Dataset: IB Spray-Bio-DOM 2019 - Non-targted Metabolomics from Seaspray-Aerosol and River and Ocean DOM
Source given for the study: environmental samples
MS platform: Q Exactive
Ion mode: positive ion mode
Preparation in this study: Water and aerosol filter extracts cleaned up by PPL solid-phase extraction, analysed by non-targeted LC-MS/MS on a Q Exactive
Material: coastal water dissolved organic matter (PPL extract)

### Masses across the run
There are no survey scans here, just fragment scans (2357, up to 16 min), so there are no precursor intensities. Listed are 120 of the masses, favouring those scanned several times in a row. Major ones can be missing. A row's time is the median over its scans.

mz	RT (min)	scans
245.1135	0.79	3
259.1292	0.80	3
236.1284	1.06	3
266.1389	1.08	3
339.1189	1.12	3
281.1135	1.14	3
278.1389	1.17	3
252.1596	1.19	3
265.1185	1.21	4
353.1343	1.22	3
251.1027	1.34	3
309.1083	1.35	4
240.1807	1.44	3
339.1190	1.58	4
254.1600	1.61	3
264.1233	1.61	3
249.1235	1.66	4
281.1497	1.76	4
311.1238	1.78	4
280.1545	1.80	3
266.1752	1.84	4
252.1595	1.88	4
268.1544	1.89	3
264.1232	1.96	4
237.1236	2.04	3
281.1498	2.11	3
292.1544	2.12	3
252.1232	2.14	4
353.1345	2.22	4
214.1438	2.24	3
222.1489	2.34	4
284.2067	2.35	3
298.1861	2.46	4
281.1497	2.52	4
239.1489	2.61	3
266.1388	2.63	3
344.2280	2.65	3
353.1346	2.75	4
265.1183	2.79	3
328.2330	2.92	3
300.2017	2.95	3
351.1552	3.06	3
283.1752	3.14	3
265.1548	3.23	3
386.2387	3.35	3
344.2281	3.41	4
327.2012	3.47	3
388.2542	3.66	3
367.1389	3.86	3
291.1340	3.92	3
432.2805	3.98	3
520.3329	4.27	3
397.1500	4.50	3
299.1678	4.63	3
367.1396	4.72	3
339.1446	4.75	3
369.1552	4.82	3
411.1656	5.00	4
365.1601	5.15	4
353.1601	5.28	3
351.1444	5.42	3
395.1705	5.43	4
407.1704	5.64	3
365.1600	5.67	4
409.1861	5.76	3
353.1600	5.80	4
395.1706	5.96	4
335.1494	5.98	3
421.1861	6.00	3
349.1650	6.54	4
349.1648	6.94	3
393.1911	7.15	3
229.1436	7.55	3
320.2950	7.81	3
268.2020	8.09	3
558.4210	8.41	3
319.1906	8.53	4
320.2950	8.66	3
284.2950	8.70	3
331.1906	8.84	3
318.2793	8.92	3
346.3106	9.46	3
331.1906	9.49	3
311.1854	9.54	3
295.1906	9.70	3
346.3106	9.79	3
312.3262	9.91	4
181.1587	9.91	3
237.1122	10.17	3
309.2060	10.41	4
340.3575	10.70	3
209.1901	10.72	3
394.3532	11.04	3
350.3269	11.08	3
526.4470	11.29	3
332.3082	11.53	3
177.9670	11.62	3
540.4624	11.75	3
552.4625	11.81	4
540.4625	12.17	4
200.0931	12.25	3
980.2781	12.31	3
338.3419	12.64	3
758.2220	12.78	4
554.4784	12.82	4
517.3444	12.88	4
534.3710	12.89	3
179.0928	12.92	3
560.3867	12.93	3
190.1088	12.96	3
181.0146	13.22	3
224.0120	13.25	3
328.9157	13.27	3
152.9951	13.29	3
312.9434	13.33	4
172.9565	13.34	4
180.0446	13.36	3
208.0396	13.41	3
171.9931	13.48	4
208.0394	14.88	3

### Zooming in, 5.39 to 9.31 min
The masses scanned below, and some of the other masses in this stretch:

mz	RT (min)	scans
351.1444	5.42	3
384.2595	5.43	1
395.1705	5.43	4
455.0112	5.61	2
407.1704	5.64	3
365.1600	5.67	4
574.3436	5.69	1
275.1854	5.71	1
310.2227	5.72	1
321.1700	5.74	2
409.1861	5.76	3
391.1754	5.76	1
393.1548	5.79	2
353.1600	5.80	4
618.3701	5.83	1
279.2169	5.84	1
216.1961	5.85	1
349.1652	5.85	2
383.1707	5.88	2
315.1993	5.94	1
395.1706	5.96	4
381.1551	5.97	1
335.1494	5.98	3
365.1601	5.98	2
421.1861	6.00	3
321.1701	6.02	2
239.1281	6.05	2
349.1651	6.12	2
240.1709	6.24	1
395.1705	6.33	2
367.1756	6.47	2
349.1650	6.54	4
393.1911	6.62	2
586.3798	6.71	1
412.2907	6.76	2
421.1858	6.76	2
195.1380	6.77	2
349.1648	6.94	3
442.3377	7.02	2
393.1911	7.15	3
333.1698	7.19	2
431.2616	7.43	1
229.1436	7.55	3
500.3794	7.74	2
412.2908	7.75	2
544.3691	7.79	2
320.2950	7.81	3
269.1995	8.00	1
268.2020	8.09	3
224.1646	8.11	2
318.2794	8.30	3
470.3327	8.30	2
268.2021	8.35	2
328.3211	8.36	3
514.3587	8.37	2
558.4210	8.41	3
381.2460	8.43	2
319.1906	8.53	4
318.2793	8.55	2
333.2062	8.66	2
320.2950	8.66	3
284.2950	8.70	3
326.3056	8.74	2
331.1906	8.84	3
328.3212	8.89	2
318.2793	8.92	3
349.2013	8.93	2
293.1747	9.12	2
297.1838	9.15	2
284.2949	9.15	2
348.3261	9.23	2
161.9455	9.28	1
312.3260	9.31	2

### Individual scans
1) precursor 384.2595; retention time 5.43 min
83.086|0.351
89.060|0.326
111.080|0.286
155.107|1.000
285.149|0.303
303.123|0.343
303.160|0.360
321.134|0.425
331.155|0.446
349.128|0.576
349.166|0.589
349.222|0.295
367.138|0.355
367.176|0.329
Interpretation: C17H38NO8+; most likely C17H34O8 as [M+NH4]+. No structure assigned. Much of the strong signal is not assigned to this ion.

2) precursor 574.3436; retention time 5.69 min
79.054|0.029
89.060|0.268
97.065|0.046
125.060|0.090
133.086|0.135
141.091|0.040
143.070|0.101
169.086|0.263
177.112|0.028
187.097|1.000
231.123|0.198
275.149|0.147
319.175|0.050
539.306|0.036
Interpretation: C25H52NO13+; most likely C25H48O13 as [M+NH4]+. No structure assigned. (p = 0.97).
Possible structures for C25H48O13 [M+NH4]+ (probability): 0.19 O=C(O)CCCCCC(=O)OCCOCCOCCOCCOCCOCCOCCOCCOCCO (in silico); 0.81 none of these
Fragment ions: 89.060: C4H9O2+; 97.065: C6H9O+; 125.060: C7H9O2+; 133.086: C6H13O3+; 143.070: C7H11O3+; 169.086: C9H13O3+; 187.097: C9H15O4+; 231.123: C11H19O5+; 275.149: C13H23O6+

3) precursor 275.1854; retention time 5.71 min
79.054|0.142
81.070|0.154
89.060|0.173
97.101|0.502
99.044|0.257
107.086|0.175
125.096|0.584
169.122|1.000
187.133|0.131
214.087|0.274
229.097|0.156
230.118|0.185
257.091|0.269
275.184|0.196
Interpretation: Composition C14H27O5+; not identified further. (p = 0.91).
Fragment ions: 79.054: C6H7+; 81.070: C6H9+; 89.060: C4H9O2+; 97.101: C7H13+; 99.044: C5H7O2+; 107.086: C8H11+; 125.096: C8H13O+; 169.122: C10H17O2+; 187.133: C10H19O3+ (C4H8O2 lost); 275.184: C14H27O5+ (precursor)

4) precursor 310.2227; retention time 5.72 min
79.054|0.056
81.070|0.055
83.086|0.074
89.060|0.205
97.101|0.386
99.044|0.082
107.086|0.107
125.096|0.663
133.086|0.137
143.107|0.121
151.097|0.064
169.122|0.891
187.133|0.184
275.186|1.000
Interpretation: C14H32NO6+; most likely C14H28O6 as [M+NH4]+. No structure assigned. (p = 1.00). Likely class: Fatty Acyls.
Possible structures for C14H28O6 [M+NH4]+ (probability): 0.10 O=C(CCCCCCCO)OCCOCCOCCO (in silico); 0.03 CCC(O)CCCCC(=O)OCCOCCOCCO (in silico); 0.87 none of these
Fragment ions: 79.054: C6H7+; 81.070: C6H9+; 83.086: C6H11+; 89.060: C4H9O2+; 97.101: C7H13+; 99.044: C5H7O2+; 107.086: C8H11+; 125.096: C8H13O+; 133.086: C6H13O3+; 143.107: C8H15O2+; 151.097: C6H15O4+; 169.122: C10H17O2+; 275.186: C14H27O5+ (H2O + NH3 lost)

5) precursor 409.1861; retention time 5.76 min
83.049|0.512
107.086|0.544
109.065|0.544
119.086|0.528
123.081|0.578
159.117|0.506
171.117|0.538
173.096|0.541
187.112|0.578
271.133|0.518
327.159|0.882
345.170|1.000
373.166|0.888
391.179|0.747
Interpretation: C21H29O8+; most likely C21H28O8 as [M+H]+. No structure assigned. (p = 0.95).
Fragment ions: 83.049: C5H7O+; 107.086: C8H11+; 109.065: C7H9O+; 119.086: C9H11+; 123.081: C8H11O+; 159.117: C12H15+; 171.117: C13H15+; 173.096: C12H13O+; 187.112: C13H15O+; 271.133: C17H19O3+; 327.159: C20H23O4+; 345.170: C20H25O5+ (CH2O2 + H2O lost); 373.166: C21H25O6+ (2 H2O lost)

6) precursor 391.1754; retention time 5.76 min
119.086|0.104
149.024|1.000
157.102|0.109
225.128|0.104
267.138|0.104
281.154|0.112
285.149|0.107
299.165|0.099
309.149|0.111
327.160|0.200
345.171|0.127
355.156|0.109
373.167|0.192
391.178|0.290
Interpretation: Elutes with scan 5, and the two masses fit one molecule, C21H28O8, as [M+H]+ there and [M+H-H2O]+ here. That would make the ion C21H27O7+.
Fragment ions: 119.086: C9H11+; 149.024: C8H5O3+; 157.102: C12H13+; 225.128: C16H17O+; 267.138: C18H19O2+; 281.154: C19H21O2+; 285.149: C18H21O3+; 299.165: C19H23O3+ (C2H4O4 lost); 309.149: C20H21O3+; 327.160: C20H23O4+ (CH2O2 + H2O lost); 345.171: C20H25O5+ (CH2O2 lost); 355.156: C21H23O5+ (2 H2O lost); 391.178: C21H27O7+ (precursor)

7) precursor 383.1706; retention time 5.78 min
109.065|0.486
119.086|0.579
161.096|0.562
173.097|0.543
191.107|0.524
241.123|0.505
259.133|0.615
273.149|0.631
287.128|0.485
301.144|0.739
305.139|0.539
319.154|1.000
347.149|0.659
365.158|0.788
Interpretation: C19H27O8+; most likely C19H26O8 as [M+H]+. No structure assigned. (p = 0.94).
Fragment ions: 109.065: C7H9O+; 119.086: C9H11+; 161.096: C11H13O+; 173.097: C12H13O+; 191.107: C12H15O2+; 241.123: C16H17O2+; 259.133: C16H19O3+; 273.149: C17H21O3+; 287.128: C17H19O4+; 301.144: C18H21O4+; 305.139: C17H21O5+ (C2H6O3 lost); 319.154: C18H23O5+ (CH2O2 + H2O lost); 347.149: C19H23O6+ (2 H2O lost)

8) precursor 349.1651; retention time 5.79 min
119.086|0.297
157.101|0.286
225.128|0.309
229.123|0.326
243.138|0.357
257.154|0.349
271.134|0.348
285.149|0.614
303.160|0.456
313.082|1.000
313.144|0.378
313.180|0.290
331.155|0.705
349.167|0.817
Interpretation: C19H25O6+; most likely C19H24O6 as [M+H]+. No structure assigned. (p = 0.88).
Fragment ions: 119.086: C9H11+; 157.101: C12H13+; 225.128: C16H17O+; 229.123: C15H17O2+; 243.138: C16H19O2+; 257.154: C17H21O2+ (C2H4O4 lost); 271.134: C17H19O3+ (C2H6O3 lost); 285.149: C18H21O3+ (CH2O2 + H2O lost); 303.160: C18H23O4+ (CH2O2 lost); 313.144: C19H21O4+ (2 H2O lost); 331.155: C19H23O5+ (H2O lost); 349.167: C19H25O6+ (precursor)

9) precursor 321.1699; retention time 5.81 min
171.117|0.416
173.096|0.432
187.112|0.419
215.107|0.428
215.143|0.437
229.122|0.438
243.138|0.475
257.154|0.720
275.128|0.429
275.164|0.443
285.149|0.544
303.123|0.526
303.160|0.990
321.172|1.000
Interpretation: C18H25O5+; most likely C18H24O5 as [M+H]+. No structure assigned. (p = 0.88).
Fragment ions: 171.117: C13H15+; 173.096: C12H13O+; 187.112: C13H15O+; 215.107: C14H15O2+; 215.143: C15H19O+; 229.122: C15H17O2+ (C3H8O3 lost); 243.138: C16H19O2+ (C2H6O3 lost); 257.154: C17H21O2+ (CH2O2 + H2O lost); 275.128: C16H19O4+ (C2H6O lost); 275.164: C17H23O3+ (CH2O2 lost); 285.149: C18H21O3+ (2 H2O lost); 303.160: C18H23O4+ (H2O lost); 321.172: C18H25O5+ (precursor)

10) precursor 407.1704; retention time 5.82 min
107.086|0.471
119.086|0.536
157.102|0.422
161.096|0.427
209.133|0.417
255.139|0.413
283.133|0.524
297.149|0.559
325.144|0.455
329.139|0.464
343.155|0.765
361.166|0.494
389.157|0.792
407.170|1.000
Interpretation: C21H27O8+; most likely C21H26O8 as [M+H]+. No structure assigned. (p = 0.85). Likely class: Prenol lipids.
Fragment ions: 107.086: C8H11+; 119.086: C9H11+; 157.102: C12H13+; 161.096: C11H13O+; 209.133: C16H17+; 255.139: C17H19O2+; 283.133: C18H19O3+; 297.149: C19H21O3+; 325.144: C20H21O4+; 329.139: C19H21O5+ (C2H6O3 lost); 343.155: C20H23O5+ (CH2O2 + H2O lost); 361.166: C20H25O6+ (CH2O2 lost); 407.170: C21H27O8+ (precursor)

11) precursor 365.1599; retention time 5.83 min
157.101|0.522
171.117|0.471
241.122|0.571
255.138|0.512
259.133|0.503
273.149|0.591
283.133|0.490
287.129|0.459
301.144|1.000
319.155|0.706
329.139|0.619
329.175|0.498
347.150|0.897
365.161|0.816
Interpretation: Composition C19H25O7+; not identified further. (p = 1.00).
Fragment ions: 157.101: C12H13+; 171.117: C13H15+; 241.122: C16H17O2+; 255.138: C17H19O2+; 259.133: C16H19O3+; 273.149: C17H21O3+ (C2H4O4 lost); 283.133: C18H19O3+; 287.129: C17H19O4+ (C2H6O3 lost); 301.144: C18H21O4+ (CH2O2 + H2O lost); 319.155: C18H23O5+ (CH2O2 lost); 329.139: C19H21O5+ (2 H2O lost); 347.150: C19H23O6+ (H2O lost); 365.161: C19H25O7+ (precursor)

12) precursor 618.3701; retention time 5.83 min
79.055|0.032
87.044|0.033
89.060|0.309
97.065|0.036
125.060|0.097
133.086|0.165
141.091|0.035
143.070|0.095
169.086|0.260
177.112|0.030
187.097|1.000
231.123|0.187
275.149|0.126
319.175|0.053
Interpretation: C27H56NO14+; most likely C27H52O14 as [M+NH4]+. No structure assigned. (p = 0.96).
Possible structures for C27H52O14 [M+NH4]+ (probability): 0.16 O=C(O)CCCCCC(=O)OCCOCCOCCOCCOCCOCCOCCOCCOCCOCCO (in silico); 0.84 none of these
Fragment ions: 89.060: C4H9O2+; 125.060: C7H9O2+; 133.086: C6H13O3+; 143.070: C7H11O3+; 169.086: C9H13O3+; 187.097: C9H15O4+; 231.123: C11H19O5+; 275.149: C13H23O6+; 319.175: C15H27O7+

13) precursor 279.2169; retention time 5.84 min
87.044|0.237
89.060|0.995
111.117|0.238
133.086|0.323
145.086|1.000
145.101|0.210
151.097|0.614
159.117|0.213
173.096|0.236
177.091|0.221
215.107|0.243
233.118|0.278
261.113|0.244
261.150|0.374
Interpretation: C14H31O5+; most likely C14H30O5 as [M+H]+. No structure assigned. (p = 0.98).
Fragment ions: 87.044: C4H7O2+; 89.060: C4H9O2+; 111.117: C8H15+; 133.086: C6H13O3+; 145.086: C7H13O3+; 145.101: C11H13+; 151.097: C6H15O4+

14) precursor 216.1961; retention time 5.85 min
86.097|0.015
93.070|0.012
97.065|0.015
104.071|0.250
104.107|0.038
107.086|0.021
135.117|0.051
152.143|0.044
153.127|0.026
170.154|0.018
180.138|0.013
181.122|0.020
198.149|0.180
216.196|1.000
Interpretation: Composition C12H26NO2+; not identified further. (p = 0.96).
Fragment ions: 86.097: C5H12N+; 93.070: C7H9+; 97.065: C6H9O+; 104.071: C4H10NO2+; 104.107: C5H14NO+; 107.086: C8H11+; 135.117: C10H15+; 152.143: C10H18N+; 153.127: C10H17O+; 170.154: C10H20NO+ (C2H6O lost); 216.196: C12H26NO2+ (precursor)

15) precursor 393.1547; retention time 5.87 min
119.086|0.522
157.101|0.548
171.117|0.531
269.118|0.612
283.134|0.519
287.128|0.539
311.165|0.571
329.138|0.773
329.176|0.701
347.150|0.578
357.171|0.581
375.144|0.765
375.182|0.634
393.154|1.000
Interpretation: C20H25O8+; most likely C20H24O8 as [M+H]+. No structure assigned. (p = 0.86).
Fragment ions: 119.086: C9H11+; 157.101: C12H13+; 171.117: C13H15+; 269.118: C17H17O3+; 283.134: C18H19O3+; 287.128: C17H19O4+; 329.138: C19H21O5+ (CH2O2 + H2O lost); 347.150: C19H23O6+ (CH2O2 lost); 375.144: C20H23O7+ (H2O lost); 393.154: C20H25O8+ (precursor)

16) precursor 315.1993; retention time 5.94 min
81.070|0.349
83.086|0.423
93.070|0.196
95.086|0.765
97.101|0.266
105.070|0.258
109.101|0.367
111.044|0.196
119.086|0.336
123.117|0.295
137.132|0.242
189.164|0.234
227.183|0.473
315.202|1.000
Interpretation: Tentative formulas, best first: C17H31O3S+ 0.52. Under C17H31O3S+: fragment formulas: 227.183 C14H27S+, 189.164 C14H21+, 137.132 C10H17+, 123.117 C9H15+, 119.086 C9H11+, 111.044 C6H7O2+, 109.101 C8H13+, 105.070 C8H9+, 97.101 C7H13+, 95.086 C7H11+, 93.070 C7H9+, 83.086 C6H11+, 81.070 C6H9+.

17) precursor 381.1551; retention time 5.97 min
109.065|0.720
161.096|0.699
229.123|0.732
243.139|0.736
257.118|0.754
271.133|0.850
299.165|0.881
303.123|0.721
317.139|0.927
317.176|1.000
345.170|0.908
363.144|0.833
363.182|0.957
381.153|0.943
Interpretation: C19H25O8+; most likely C19H24O8 as [M+H]+. No structure assigned. (p = 0.93).
Fragment ions: 109.065: C7H9O+; 161.096: C11H13O+; 229.123: C15H17O2+; 243.139: C16H19O2+; 257.118: C16H17O3+; 271.133: C17H19O3+; 303.123: C17H19O5+ (C2H6O3 lost); 317.139: C18H21O5+ (CH2O2 + H2O lost); 363.144: C19H23O7+ (H2O lost); 381.153: C19H25O8+ (precursor)

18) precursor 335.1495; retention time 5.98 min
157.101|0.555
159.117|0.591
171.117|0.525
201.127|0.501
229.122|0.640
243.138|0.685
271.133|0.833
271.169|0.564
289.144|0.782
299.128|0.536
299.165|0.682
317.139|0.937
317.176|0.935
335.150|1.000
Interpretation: C18H23O6+; most likely C18H22O6 as [M+H]+. No structure assigned. (p = 0.75).
Fragment ions: 157.101: C12H13+; 159.117: C12H15+; 171.117: C13H15+; 201.127: C14H17O+; 229.122: C15H17O2+; 243.138: C16H19O2+ (C2H4O4 lost); 271.133: C17H19O3+ (CH2O2 + H2O lost); 289.144: C17H21O4+ (CH2O2 lost); 299.128: C18H19O4+ (2 H2O lost); 317.139: C18H21O5+ (H2O lost); 335.150: C18H23O6+ (precursor)

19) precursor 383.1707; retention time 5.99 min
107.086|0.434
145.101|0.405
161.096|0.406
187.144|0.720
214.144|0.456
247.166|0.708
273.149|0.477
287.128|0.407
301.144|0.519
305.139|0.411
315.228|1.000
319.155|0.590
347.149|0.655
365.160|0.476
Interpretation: C19H27O8+; most likely C19H26O8 as [M+H]+. No structure assigned. (p = 0.86).
Fragment ions: 107.086: C8H11+; 145.101: C11H13+; 161.096: C11H13O+; 273.149: C17H21O3+; 287.128: C17H19O4+; 301.144: C18H21O4+; 305.139: C17H21O5+ (C2H6O3 lost); 319.155: C18H23O5+ (CH2O2 + H2O lost); 347.149: C19H23O6+ (2 H2O lost); 365.160: C19H25O7+ (H2O lost)

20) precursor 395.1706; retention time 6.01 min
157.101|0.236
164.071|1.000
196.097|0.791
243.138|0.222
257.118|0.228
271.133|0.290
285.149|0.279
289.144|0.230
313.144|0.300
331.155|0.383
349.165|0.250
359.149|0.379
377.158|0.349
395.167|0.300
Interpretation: C20H27O8+; most likely C20H26O8 as [M+H]+. No structure assigned. (p = 0.97).
Fragment ions: 157.101: C12H13+; 243.138: C16H19O2+; 257.118: C16H17O3+; 271.133: C17H19O3+; 285.149: C18H21O3+; 289.144: C17H21O4+; 313.144: C19H21O4+; 331.155: C19H23O5+ (CH2O2 + H2O lost); 349.165: C19H25O6+ (CH2O2 lost); 359.149: C20H23O6+ (2 H2O lost); 395.167: C20H27O8+ (precursor)

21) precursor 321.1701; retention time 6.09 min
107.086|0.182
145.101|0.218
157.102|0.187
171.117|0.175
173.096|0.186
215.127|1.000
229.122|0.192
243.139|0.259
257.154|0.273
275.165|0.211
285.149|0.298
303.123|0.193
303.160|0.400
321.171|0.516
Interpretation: C18H25O5+; most likely C18H24O5 as [M+H]+. No structure assigned. (p = 0.88).
Fragment ions: 107.086: C8H11+; 145.101: C11H13+; 157.102: C12H13+; 171.117: C13H15+; 173.096: C12H13O+; 215.127: C11H19O4+; 229.122: C15H17O2+ (C3H8O3 lost); 243.139: C16H19O2+ (C2H6O3 lost); 257.154: C17H21O2+ (CH2O2 + H2O lost); 275.165: C17H23O3+ (CH2O2 lost); 285.149: C18H21O3+ (2 H2O lost); 303.160: C18H23O4+ (H2O lost); 321.171: C18H25O5+ (precursor)

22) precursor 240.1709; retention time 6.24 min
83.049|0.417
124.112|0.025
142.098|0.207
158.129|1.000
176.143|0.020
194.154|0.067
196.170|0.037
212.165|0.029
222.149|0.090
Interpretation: C12H22N3O2+; most likely C12H21N3O2 as [M+H]+. No structure assigned. (p = 0.87).
Fragment ions: 83.049: C5H7O+; 142.098: C6H12N3O+ (C6H10O lost); 158.129: C7H16N3O+ (C5H6O lost)

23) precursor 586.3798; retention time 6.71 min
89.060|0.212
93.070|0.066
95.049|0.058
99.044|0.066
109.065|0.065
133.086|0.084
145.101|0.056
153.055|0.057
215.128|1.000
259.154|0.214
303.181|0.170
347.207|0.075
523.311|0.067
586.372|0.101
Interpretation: C27H56NO12+; most likely C27H52O12 as [M+NH4]+. No structure assigned. (p = 0.75).
Fragment ions: 89.060: C4H9O2+; 93.070: C7H9+; 95.049: C6H7O+; 99.044: C5H7O2+; 109.065: C7H9O+; 133.086: C6H13O3+; 145.101: C11H13+; 153.055: C8H9O3+; 215.128: C11H19O4+; 259.154: C13H23O5+; 303.181: C15H27O6+; 523.311: C25H47O11+

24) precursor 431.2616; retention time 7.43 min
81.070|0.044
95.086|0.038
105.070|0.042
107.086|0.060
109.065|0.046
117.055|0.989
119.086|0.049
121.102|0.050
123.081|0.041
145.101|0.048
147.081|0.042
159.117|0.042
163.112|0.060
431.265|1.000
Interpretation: Fragments with one fitting formula: 163.112 C11H15O+, 121.102 C9H13+, 117.055 C5H9O3+, 107.086 C8H11+. Tentative formulas, best first: C26H39O3S+ 0.36; C20H40NaO8+ 0.15.

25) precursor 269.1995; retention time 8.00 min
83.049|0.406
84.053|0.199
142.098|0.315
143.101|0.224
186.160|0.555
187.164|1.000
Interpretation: No confident match or formula.

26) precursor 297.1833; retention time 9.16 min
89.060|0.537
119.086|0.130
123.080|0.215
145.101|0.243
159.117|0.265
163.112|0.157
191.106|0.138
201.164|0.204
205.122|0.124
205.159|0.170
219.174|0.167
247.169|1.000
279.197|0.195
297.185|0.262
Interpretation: Fragments with one fitting formula: 163.112 C11H15O+, 159.117 C12H15+, 145.101 C11H13+, 123.080 C8H11O+, 119.086 C9H11+, 89.060 C4H9O2+. Possible markers: 89.060 (polyethylene glycol unit).

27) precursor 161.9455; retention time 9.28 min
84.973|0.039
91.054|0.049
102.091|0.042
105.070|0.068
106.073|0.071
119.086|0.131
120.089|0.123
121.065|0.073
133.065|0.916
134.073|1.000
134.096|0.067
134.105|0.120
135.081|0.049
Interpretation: Unassigned.

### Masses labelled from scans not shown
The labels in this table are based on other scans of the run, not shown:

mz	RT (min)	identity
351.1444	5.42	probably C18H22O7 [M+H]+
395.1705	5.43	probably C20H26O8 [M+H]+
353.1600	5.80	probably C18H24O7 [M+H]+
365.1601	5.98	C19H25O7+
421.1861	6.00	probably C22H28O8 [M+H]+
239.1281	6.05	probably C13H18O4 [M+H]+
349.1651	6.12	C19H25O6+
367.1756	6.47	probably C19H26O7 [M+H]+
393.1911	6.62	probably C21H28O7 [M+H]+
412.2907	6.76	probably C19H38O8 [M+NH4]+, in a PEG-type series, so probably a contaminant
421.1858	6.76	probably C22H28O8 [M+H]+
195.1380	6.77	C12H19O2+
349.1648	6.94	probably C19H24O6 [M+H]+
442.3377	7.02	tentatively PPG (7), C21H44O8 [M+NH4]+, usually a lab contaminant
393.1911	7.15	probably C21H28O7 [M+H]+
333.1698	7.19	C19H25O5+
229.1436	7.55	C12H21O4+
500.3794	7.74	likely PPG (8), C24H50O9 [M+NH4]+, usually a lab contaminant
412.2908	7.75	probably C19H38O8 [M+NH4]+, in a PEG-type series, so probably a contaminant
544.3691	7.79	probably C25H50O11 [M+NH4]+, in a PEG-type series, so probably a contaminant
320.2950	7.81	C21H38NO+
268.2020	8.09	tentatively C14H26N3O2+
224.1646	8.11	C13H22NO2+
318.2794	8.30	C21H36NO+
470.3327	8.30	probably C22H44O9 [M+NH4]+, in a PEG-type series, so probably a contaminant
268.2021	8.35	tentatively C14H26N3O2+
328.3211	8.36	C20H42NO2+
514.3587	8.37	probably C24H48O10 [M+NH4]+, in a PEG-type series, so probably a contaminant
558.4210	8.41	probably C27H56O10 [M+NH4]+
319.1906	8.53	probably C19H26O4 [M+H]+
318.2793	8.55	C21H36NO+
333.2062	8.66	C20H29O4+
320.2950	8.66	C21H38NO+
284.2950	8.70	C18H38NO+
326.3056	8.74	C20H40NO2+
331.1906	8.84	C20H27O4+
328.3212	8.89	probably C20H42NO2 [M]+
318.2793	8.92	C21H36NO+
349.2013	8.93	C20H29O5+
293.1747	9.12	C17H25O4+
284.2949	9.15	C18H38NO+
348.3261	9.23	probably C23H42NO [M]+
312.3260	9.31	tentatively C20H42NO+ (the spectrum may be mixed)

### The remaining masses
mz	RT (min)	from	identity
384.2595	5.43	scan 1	probably C17H34O8 [M+NH4]+ (the spectrum may be mixed)
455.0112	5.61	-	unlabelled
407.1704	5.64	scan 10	probably C21H26O8 [M+H]+
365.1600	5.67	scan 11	C19H25O7+
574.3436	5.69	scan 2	probably C25H48O13 [M+NH4]+, in a PEG-type series, so probably a contaminant
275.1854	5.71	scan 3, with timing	probably [M+H-H2O]+ of the molecule that gives 310.2227 (C14H28O6), in a PEG-type series, so probably a contaminant
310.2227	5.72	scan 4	probably C14H28O6 [M+NH4]+, in a PEG-type series, so probably a contaminant
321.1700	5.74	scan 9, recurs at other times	probably C18H24O5 [M+H]+ (perhaps background, or a peak's tail)
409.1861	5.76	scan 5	probably C21H28O8 [M+H]+
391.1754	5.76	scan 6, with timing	probably [M+H-H2O]+ of the molecule that gives 409.1861 (C21H28O8)
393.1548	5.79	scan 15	probably C20H24O8 [M+H]+
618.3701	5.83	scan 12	probably C27H52O14 [M+NH4]+, in a PEG-type series, so probably a contaminant
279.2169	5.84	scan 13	probably C14H30O5 [M+H]+
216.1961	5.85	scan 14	C12H26NO2+
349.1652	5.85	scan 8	probably C19H24O6 [M+H]+
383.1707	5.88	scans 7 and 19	probably C19H26O8 [M+H]+
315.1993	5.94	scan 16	unlabelled
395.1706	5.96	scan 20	probably C20H26O8 [M+H]+
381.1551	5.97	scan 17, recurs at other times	probably C19H24O8 [M+H]+ (perhaps background, or a peak's tail)
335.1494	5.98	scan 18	probably C18H22O6 [M+H]+
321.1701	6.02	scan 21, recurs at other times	probably C18H24O5 [M+H]+ (perhaps background, or a peak's tail)
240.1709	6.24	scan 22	probably C12H21N3O2 [M+H]+
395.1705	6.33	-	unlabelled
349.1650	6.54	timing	probably [M+H-H2O]+ of the molecule that gives 367.1756 (C19H26O7)
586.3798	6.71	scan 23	probably C27H52O12 [M+NH4]+, in a PEG-type series, so probably a contaminant
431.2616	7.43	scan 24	unlabelled
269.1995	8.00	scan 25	unlabelled
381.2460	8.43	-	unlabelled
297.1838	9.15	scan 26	unlabelled
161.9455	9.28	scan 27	unlabelled

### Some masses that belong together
- At 5.72 min, 2 masses probably come from one molecule, C14H28O6, in a PEG-type series, so probably a contaminant: 310.2227 [M+NH4]+ and 275.1854 [M+H-H2O]+.
- At 5.76 min, 2 masses probably come from one molecule, C21H28O8: 409.1861 [M+H]+ and 391.1754 [M+H-H2O]+.
- At 6.47 min, 2 masses probably come from one molecule, C19H26O7: 367.1756 [M+H]+ and 349.1650 [M+H-H2O]+.